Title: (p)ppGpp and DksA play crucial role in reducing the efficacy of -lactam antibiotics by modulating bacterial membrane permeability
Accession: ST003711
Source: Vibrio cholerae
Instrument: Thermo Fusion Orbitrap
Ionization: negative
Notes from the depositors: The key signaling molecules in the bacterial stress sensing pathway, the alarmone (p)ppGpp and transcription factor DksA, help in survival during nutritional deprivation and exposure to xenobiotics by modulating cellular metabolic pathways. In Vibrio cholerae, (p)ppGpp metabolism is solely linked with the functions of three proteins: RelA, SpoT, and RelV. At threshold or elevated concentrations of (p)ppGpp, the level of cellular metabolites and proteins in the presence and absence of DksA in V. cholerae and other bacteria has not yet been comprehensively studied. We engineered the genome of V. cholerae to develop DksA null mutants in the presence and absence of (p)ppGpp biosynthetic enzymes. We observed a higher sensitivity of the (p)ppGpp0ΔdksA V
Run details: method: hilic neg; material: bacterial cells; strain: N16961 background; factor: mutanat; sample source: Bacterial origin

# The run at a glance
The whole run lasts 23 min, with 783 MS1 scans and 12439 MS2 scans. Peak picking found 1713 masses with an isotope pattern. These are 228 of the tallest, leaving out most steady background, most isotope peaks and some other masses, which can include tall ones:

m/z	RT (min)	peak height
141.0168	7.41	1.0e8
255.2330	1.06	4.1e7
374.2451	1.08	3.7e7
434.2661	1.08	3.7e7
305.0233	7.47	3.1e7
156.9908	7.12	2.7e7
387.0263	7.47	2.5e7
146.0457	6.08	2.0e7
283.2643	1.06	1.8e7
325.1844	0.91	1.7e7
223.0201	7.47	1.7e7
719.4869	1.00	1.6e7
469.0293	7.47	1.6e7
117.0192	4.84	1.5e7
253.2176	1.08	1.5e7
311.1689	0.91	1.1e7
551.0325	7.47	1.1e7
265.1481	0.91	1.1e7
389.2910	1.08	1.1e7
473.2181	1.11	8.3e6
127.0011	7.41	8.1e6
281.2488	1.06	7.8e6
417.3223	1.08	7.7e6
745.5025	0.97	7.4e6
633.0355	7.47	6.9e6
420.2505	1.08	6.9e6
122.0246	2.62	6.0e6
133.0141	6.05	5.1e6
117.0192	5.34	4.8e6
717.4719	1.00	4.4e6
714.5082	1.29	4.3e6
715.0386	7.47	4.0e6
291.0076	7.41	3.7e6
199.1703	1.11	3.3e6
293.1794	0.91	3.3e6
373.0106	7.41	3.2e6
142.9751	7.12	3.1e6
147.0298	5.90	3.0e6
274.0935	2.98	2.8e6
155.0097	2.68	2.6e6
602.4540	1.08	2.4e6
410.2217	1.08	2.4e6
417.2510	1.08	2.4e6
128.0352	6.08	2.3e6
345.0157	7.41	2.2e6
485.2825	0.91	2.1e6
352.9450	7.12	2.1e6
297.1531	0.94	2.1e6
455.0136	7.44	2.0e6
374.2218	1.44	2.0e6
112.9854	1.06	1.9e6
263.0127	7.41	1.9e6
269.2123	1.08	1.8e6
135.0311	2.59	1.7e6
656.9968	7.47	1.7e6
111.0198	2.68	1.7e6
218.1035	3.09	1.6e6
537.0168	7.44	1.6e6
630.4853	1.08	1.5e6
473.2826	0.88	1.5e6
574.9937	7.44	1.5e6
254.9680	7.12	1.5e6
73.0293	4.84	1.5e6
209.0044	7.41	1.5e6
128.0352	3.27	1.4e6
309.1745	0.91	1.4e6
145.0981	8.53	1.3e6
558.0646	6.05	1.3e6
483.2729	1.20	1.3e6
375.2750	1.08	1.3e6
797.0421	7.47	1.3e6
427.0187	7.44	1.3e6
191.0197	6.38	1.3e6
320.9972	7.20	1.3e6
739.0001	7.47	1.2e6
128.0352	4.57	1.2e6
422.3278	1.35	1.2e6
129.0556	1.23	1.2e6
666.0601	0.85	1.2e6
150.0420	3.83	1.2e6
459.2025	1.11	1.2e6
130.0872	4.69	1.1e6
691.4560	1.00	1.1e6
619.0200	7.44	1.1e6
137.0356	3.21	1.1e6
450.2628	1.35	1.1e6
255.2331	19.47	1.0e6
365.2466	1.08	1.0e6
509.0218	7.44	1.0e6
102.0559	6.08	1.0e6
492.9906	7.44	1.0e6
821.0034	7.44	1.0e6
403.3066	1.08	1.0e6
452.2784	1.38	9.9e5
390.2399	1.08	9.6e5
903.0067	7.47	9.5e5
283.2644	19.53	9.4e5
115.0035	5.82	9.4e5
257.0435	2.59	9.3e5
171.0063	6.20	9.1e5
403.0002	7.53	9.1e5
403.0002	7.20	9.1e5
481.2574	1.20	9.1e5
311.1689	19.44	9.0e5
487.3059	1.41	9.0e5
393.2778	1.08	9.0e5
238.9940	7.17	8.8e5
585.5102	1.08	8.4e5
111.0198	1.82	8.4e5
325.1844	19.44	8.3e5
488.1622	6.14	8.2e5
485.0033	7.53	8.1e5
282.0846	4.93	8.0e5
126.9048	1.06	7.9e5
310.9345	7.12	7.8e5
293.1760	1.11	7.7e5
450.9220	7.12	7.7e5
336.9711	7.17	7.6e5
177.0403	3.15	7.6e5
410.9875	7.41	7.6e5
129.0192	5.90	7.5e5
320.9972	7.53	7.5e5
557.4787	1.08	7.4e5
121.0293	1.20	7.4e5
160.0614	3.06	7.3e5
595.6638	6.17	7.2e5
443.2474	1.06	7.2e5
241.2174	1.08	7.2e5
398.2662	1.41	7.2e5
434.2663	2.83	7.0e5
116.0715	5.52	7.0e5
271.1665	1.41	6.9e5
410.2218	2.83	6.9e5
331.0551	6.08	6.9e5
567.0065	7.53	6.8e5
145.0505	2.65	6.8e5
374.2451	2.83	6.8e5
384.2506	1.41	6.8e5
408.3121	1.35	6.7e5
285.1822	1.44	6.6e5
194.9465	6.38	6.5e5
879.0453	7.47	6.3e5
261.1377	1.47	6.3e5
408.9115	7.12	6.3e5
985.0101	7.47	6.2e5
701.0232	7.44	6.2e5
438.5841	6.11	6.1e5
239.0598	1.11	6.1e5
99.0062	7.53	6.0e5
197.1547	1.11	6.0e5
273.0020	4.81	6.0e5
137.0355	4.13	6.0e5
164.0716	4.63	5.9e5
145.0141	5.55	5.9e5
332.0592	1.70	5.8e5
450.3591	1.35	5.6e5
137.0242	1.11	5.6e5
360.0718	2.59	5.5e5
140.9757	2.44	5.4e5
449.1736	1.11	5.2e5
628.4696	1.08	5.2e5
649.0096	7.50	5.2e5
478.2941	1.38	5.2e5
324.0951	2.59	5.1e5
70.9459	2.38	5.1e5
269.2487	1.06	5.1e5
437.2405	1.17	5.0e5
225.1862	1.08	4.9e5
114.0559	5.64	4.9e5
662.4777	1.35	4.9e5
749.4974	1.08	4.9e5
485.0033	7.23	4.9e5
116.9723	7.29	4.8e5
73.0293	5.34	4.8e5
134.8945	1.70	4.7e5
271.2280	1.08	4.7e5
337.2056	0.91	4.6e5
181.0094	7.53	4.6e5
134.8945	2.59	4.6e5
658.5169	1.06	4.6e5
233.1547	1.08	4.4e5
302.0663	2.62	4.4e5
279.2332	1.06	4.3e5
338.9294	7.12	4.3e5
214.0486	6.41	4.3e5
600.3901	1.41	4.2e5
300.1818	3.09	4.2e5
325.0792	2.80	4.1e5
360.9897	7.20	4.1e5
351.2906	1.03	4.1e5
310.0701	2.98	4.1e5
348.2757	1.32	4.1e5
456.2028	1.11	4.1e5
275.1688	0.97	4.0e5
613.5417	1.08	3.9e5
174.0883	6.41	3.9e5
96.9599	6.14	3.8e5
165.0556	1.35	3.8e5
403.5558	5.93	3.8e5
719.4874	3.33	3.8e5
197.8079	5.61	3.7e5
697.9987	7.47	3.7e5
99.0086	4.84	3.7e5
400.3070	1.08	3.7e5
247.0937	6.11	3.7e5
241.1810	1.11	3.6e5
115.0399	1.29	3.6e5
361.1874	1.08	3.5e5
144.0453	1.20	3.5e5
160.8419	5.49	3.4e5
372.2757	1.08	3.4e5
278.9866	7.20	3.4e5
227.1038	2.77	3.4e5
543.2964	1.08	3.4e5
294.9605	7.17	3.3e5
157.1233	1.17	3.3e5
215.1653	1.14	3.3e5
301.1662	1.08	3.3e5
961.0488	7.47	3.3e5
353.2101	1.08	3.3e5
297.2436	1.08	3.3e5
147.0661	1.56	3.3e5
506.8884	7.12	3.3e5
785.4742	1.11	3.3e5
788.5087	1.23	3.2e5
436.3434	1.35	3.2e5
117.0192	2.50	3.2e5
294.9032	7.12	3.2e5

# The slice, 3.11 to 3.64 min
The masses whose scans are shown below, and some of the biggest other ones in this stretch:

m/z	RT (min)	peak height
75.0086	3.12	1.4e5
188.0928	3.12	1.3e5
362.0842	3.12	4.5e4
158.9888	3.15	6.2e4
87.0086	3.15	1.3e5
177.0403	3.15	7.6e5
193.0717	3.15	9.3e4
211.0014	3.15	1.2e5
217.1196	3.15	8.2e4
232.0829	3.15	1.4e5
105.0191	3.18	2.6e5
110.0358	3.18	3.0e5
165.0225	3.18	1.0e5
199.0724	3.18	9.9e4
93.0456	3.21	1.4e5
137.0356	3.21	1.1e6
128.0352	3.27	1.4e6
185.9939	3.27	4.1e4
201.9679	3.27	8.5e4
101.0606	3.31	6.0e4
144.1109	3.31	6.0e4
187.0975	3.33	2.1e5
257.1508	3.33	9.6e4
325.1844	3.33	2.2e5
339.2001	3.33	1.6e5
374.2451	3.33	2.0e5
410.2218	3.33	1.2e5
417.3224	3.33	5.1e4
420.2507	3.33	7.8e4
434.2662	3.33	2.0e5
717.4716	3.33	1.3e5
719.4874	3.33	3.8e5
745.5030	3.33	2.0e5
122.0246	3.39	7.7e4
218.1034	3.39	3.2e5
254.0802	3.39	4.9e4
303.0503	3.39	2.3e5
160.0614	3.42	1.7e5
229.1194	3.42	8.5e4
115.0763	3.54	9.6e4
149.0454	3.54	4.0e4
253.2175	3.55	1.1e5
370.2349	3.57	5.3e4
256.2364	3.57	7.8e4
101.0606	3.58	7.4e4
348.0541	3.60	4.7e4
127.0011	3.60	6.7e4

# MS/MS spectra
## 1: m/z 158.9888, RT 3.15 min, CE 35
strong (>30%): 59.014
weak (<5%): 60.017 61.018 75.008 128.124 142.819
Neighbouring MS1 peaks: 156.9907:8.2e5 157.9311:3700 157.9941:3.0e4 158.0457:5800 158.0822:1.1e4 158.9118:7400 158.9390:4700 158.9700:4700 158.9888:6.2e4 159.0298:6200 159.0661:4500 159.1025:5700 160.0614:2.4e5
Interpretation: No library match. Candidate ion formulas, none certain: C3H8ClO3S- 0.11.

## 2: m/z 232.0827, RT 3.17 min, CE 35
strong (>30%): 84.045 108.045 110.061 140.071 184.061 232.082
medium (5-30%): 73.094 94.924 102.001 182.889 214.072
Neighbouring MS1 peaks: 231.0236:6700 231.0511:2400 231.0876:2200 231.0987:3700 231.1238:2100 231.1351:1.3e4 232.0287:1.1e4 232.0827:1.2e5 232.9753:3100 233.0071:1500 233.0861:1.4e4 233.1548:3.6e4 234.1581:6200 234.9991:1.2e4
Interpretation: C9H14NO6-; most likely C9H15NO6 as [M-H]-. No structure assigned.
Annotated peaks: m/z 84.045 C4H6NO- loss of C5H8O5; m/z 108.045 C6H6NO- loss of C3H8O5; m/z 110.061 C6H8NO- loss of C3H6O5; m/z 140.071 C7H10NO2- loss of C2H4O4; m/z 184.061 C8H10NO4- loss of CH4O2; m/z 214.072 C9H12NO5- loss of H2O; m/z 232.082 C9H14NO6- (precursor)

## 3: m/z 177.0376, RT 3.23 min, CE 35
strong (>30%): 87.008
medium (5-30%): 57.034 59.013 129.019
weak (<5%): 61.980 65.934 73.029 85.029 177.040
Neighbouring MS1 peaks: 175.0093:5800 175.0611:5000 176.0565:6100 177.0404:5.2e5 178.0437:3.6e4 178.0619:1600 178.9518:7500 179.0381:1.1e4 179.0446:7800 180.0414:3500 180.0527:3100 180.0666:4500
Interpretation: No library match. Formula: undetermined.

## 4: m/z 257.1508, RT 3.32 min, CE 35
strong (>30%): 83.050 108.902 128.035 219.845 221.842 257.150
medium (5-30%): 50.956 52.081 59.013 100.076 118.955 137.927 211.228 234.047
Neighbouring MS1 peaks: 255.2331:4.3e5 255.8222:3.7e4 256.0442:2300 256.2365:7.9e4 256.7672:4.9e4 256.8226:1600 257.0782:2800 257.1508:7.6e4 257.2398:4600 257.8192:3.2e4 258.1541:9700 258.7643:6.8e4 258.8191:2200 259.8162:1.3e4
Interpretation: Composition C12H21N2O4-; not identified further. This scan alone may not settle the call. Much of the strong signal is not assigned to this ion. The spectrum may be mixed.

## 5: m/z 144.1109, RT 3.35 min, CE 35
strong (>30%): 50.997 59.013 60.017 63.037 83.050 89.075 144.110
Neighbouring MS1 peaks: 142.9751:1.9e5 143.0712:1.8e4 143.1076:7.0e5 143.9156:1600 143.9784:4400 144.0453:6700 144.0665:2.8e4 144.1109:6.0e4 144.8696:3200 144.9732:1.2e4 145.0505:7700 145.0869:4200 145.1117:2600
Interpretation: Best ion formula, uncertain: C8H15O2-. The selected precursor is its M+1 isotope peak.

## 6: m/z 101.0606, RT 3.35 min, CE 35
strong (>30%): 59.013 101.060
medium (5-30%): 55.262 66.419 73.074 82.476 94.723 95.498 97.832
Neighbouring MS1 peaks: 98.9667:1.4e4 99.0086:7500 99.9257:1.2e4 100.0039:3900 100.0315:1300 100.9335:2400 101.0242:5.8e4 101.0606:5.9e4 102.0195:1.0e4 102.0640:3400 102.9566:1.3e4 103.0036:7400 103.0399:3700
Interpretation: Composition C5H9O2-; not identified further. This scan alone may not settle the call. The spectrum may be mixed.

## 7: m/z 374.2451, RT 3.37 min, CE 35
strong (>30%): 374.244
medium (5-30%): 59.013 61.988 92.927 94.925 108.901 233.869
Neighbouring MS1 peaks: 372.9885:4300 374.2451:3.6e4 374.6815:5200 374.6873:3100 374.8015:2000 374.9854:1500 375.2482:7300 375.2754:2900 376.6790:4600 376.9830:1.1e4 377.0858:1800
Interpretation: Best ion formula, uncertain: C21H32N3O3-. Another ion of the same compound would help confirm this.

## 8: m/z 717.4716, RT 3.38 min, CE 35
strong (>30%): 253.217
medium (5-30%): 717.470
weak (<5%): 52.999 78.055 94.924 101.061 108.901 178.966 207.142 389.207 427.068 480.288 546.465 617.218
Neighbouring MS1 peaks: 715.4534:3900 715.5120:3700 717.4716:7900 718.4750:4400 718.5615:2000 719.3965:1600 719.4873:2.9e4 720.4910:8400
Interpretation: C38H70O10P-; most likely C38H71O10P as [M-H]-. No structure assigned. This spectrum alone may not be enough to confirm it.
Annotated peaks: m/z 253.217 C16H29O2-; m/z 717.470 C38H70O10P- (precursor)

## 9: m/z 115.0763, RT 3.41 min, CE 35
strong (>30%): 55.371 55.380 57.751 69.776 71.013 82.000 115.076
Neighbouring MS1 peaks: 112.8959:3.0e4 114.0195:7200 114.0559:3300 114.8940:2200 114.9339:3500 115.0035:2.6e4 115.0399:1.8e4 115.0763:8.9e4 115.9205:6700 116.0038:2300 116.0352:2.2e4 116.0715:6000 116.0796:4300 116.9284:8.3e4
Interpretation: Composition C6H11O2-; not identified further. This scan alone may not settle the call.

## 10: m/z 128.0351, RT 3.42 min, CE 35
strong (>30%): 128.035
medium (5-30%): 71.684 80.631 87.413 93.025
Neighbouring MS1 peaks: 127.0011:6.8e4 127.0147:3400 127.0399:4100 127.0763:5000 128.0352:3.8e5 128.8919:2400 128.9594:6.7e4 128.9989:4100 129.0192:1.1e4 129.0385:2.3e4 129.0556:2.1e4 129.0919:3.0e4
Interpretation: Best ion formula, uncertain: C5H6NO3-. This scan alone may not settle the call.

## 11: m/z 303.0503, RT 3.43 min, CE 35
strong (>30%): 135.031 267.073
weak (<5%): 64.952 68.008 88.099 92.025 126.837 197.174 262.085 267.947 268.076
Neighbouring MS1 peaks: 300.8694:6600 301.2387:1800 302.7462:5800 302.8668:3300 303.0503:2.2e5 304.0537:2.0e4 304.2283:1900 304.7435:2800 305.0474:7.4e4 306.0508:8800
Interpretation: [M+Cl]- of C10H12N4O5, probably Inosine, O=c1nc[nH]c2c1ncn2C1OC(CO)C(O)C1O.
Possible structures for C10H12N4O5 [M+Cl]- (probability): Inosine, O=c1nc[nH]c2c1ncn2C1OC(CO)C(O)C1O, p=0.78; not listed, p=0.22
Annotated peaks: m/z 135.031 C5H3N4O- (piece *n1cnc2c(=O)nc[nH]c21); m/z 267.073 C10H11N4O5- loss of HCl

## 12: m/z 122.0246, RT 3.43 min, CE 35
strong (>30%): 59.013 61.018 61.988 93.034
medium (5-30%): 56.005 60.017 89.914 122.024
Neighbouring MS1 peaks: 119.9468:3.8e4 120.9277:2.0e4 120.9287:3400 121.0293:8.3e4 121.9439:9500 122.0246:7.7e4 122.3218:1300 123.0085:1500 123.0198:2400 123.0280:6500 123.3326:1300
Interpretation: Best ion formula, uncertain: C6H4NO2-. This scan alone may not settle the call.

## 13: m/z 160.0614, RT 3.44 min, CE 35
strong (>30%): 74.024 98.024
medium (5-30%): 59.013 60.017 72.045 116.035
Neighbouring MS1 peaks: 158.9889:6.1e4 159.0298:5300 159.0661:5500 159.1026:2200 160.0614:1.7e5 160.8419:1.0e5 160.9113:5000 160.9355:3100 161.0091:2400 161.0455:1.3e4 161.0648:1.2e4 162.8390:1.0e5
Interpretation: [M-H]- of C6H11NO4, probably N-acetyl-threonine, CC(=O)NC(C(=O)O)C(C)O.
Possible structures for C6H11NO4 [M-H]- (probability): N-acetyl-threonine, CC(=O)NC(C(=O)O)C(C)O, p=0.74; not listed, p=0.26
Annotated peaks: m/z 59.013 C2H3O2- acetate or sugar cross-ring ion; m/z 72.045 C3H6NO- loss of C3H4O3; m/z 74.024 C2H4NO2- glycinate; m/z 98.024 C4H4NO2- loss of C2H6O2; m/z 116.035 C4H6NO3- loss of C2H4O

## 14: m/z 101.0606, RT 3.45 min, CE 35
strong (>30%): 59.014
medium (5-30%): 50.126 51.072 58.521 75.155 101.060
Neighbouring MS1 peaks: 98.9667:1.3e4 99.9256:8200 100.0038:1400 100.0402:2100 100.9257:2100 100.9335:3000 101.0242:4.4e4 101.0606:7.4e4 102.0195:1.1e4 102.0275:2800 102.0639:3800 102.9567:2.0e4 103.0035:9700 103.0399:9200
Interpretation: Composition C5H9O2-; not identified further. This scan alone may not settle the call.
Annotated peaks: m/z 59.014 C2H3O2- loss of C3H6; m/z 101.060 C5H9O2- (precursor)

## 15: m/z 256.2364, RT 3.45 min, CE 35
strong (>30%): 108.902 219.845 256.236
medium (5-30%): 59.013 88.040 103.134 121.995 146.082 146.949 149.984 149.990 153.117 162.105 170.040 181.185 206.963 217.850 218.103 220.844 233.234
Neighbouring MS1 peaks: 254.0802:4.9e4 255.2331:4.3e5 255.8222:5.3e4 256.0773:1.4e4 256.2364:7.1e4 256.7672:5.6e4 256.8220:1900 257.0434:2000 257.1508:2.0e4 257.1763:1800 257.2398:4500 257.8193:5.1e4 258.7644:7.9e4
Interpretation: Best ion formula, uncertain: C16H31O2-. The selected precursor is its M+1 isotope peak. The spectrum may be mixed.

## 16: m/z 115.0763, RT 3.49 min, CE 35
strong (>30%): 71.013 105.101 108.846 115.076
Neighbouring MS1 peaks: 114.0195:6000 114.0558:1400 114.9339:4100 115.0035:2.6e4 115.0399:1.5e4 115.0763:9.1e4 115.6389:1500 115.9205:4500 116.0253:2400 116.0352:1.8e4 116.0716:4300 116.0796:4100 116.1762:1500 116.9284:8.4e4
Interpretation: C6H11O2-; most likely C6H12O2 as [M-H]-. No structure assigned. This scan alone may not settle the call.
Annotated peaks: m/z 71.013 C3H3O2- loss of C3H8; m/z 115.076 C6H11O2- (precursor)

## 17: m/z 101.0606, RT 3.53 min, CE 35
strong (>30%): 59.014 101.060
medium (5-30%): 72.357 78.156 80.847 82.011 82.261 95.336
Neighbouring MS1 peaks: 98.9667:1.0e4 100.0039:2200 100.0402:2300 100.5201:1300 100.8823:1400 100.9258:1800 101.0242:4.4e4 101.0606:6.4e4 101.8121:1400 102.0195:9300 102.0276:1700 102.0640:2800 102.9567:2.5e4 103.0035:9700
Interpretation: Composition C5H9O2-; not identified further. This scan alone may not settle the call.
Annotated peaks: m/z 59.014 C2H3O2- loss of C3H6; m/z 101.060 C5H9O2- (precursor)

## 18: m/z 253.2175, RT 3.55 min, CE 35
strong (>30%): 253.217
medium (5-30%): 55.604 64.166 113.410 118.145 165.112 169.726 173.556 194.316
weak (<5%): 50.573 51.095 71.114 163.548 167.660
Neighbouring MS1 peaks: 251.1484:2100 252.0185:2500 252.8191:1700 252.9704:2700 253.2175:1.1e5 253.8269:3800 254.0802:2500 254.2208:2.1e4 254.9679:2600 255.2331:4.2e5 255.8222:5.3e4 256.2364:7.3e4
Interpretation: Best ion formula, uncertain: C16H29O2-. This scan alone may not settle the call.

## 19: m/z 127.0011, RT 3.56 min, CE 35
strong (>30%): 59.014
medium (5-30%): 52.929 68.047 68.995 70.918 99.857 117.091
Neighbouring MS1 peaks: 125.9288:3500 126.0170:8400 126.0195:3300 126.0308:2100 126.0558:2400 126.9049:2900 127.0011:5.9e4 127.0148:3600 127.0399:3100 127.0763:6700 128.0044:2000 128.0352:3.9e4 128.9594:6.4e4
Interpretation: Best ion formula, uncertain: C3H4NaO4-. Another ion of the same compound would help confirm this.
Annotated peaks: m/z 59.014 C2H3O2- loss of CHNaO2; m/z 68.995 CH2NaO2- loss of C2H2O2

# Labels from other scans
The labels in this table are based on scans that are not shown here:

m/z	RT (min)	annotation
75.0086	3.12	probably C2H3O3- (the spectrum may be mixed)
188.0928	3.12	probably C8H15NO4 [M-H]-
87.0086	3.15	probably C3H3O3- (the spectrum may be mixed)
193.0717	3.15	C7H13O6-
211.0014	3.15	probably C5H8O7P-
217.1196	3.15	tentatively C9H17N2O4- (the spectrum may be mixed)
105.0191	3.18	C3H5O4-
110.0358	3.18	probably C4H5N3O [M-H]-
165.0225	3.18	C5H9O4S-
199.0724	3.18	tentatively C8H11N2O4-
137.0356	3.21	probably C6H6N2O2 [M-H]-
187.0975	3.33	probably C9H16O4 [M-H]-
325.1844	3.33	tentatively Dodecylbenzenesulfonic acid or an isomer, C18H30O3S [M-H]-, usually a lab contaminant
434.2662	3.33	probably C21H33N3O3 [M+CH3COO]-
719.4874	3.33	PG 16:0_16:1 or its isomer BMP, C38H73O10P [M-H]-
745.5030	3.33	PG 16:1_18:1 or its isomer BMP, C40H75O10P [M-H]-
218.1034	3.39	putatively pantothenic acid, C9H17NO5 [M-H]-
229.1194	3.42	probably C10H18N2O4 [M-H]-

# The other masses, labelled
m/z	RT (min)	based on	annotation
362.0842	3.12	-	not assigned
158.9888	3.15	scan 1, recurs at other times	not assigned (perhaps background, or a peak's tail)
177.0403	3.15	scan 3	not assigned
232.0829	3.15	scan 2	probably C9H15NO6 [M-H]-
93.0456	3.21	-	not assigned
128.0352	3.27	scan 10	tentatively C5H6NO3-
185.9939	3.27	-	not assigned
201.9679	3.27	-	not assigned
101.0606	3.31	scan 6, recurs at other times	probably C5H9O2- (the spectrum may be mixed) (perhaps background, or a peak's tail)
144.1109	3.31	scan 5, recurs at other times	perhaps an isotope peak of C8H15O2- (perhaps background, or a peak's tail)
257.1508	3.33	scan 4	probably C12H21N2O4- (the spectrum may be mixed)
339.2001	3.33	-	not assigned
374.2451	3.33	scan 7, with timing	probably [M-H]- of the molecule that gives 434.2662 (C21H33N3O3)
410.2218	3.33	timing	probably [M+Cl]- of the molecule that gives 434.2662 (C21H33N3O3)
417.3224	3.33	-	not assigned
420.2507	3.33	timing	probably [M+HCOO]- of the molecule that gives 434.2662 (C21H33N3O3)
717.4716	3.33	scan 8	probably C38H71O10P [M-H]-
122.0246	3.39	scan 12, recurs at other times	tentatively C6H4NO2- (perhaps background, or a peak's tail)
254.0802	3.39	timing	probably [M+Cl]- of the molecule that gives 218.1034 (putatively pantothenic acid)
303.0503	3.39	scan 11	likely Inosine, C10H12N4O5 [M+Cl]-
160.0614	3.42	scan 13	likely N-acetyl-threonine, C6H11NO4 [M-H]-
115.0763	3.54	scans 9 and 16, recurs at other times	probably C6H12O2 [M-H]- (perhaps background, or a peak's tail)
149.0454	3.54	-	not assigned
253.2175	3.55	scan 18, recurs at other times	tentatively C16H29O2- (perhaps background, or a peak's tail)
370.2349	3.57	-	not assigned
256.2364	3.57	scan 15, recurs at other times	perhaps an isotope peak of C16H31O2- (perhaps background, or a peak's tail)
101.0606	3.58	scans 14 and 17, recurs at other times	probably C5H9O2- (perhaps background, or a peak's tail)
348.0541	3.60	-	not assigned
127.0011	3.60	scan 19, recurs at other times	tentatively C3H4NaO4- (perhaps background, or a peak's tail)

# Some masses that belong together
- At 3.33 min, 4 masses probably come from one molecule, C21H33N3O3: 434.2662 [M+CH3COO]-, 374.2451 [M-H]-, 420.2507 [M+HCOO]- and 410.2218 [M+Cl]-.
- At 3.39 min, 2 masses probably come from one molecule, putatively pantothenic acid (C9H17NO5): 218.1034 [M-H]- and 254.0802 [M+Cl]-.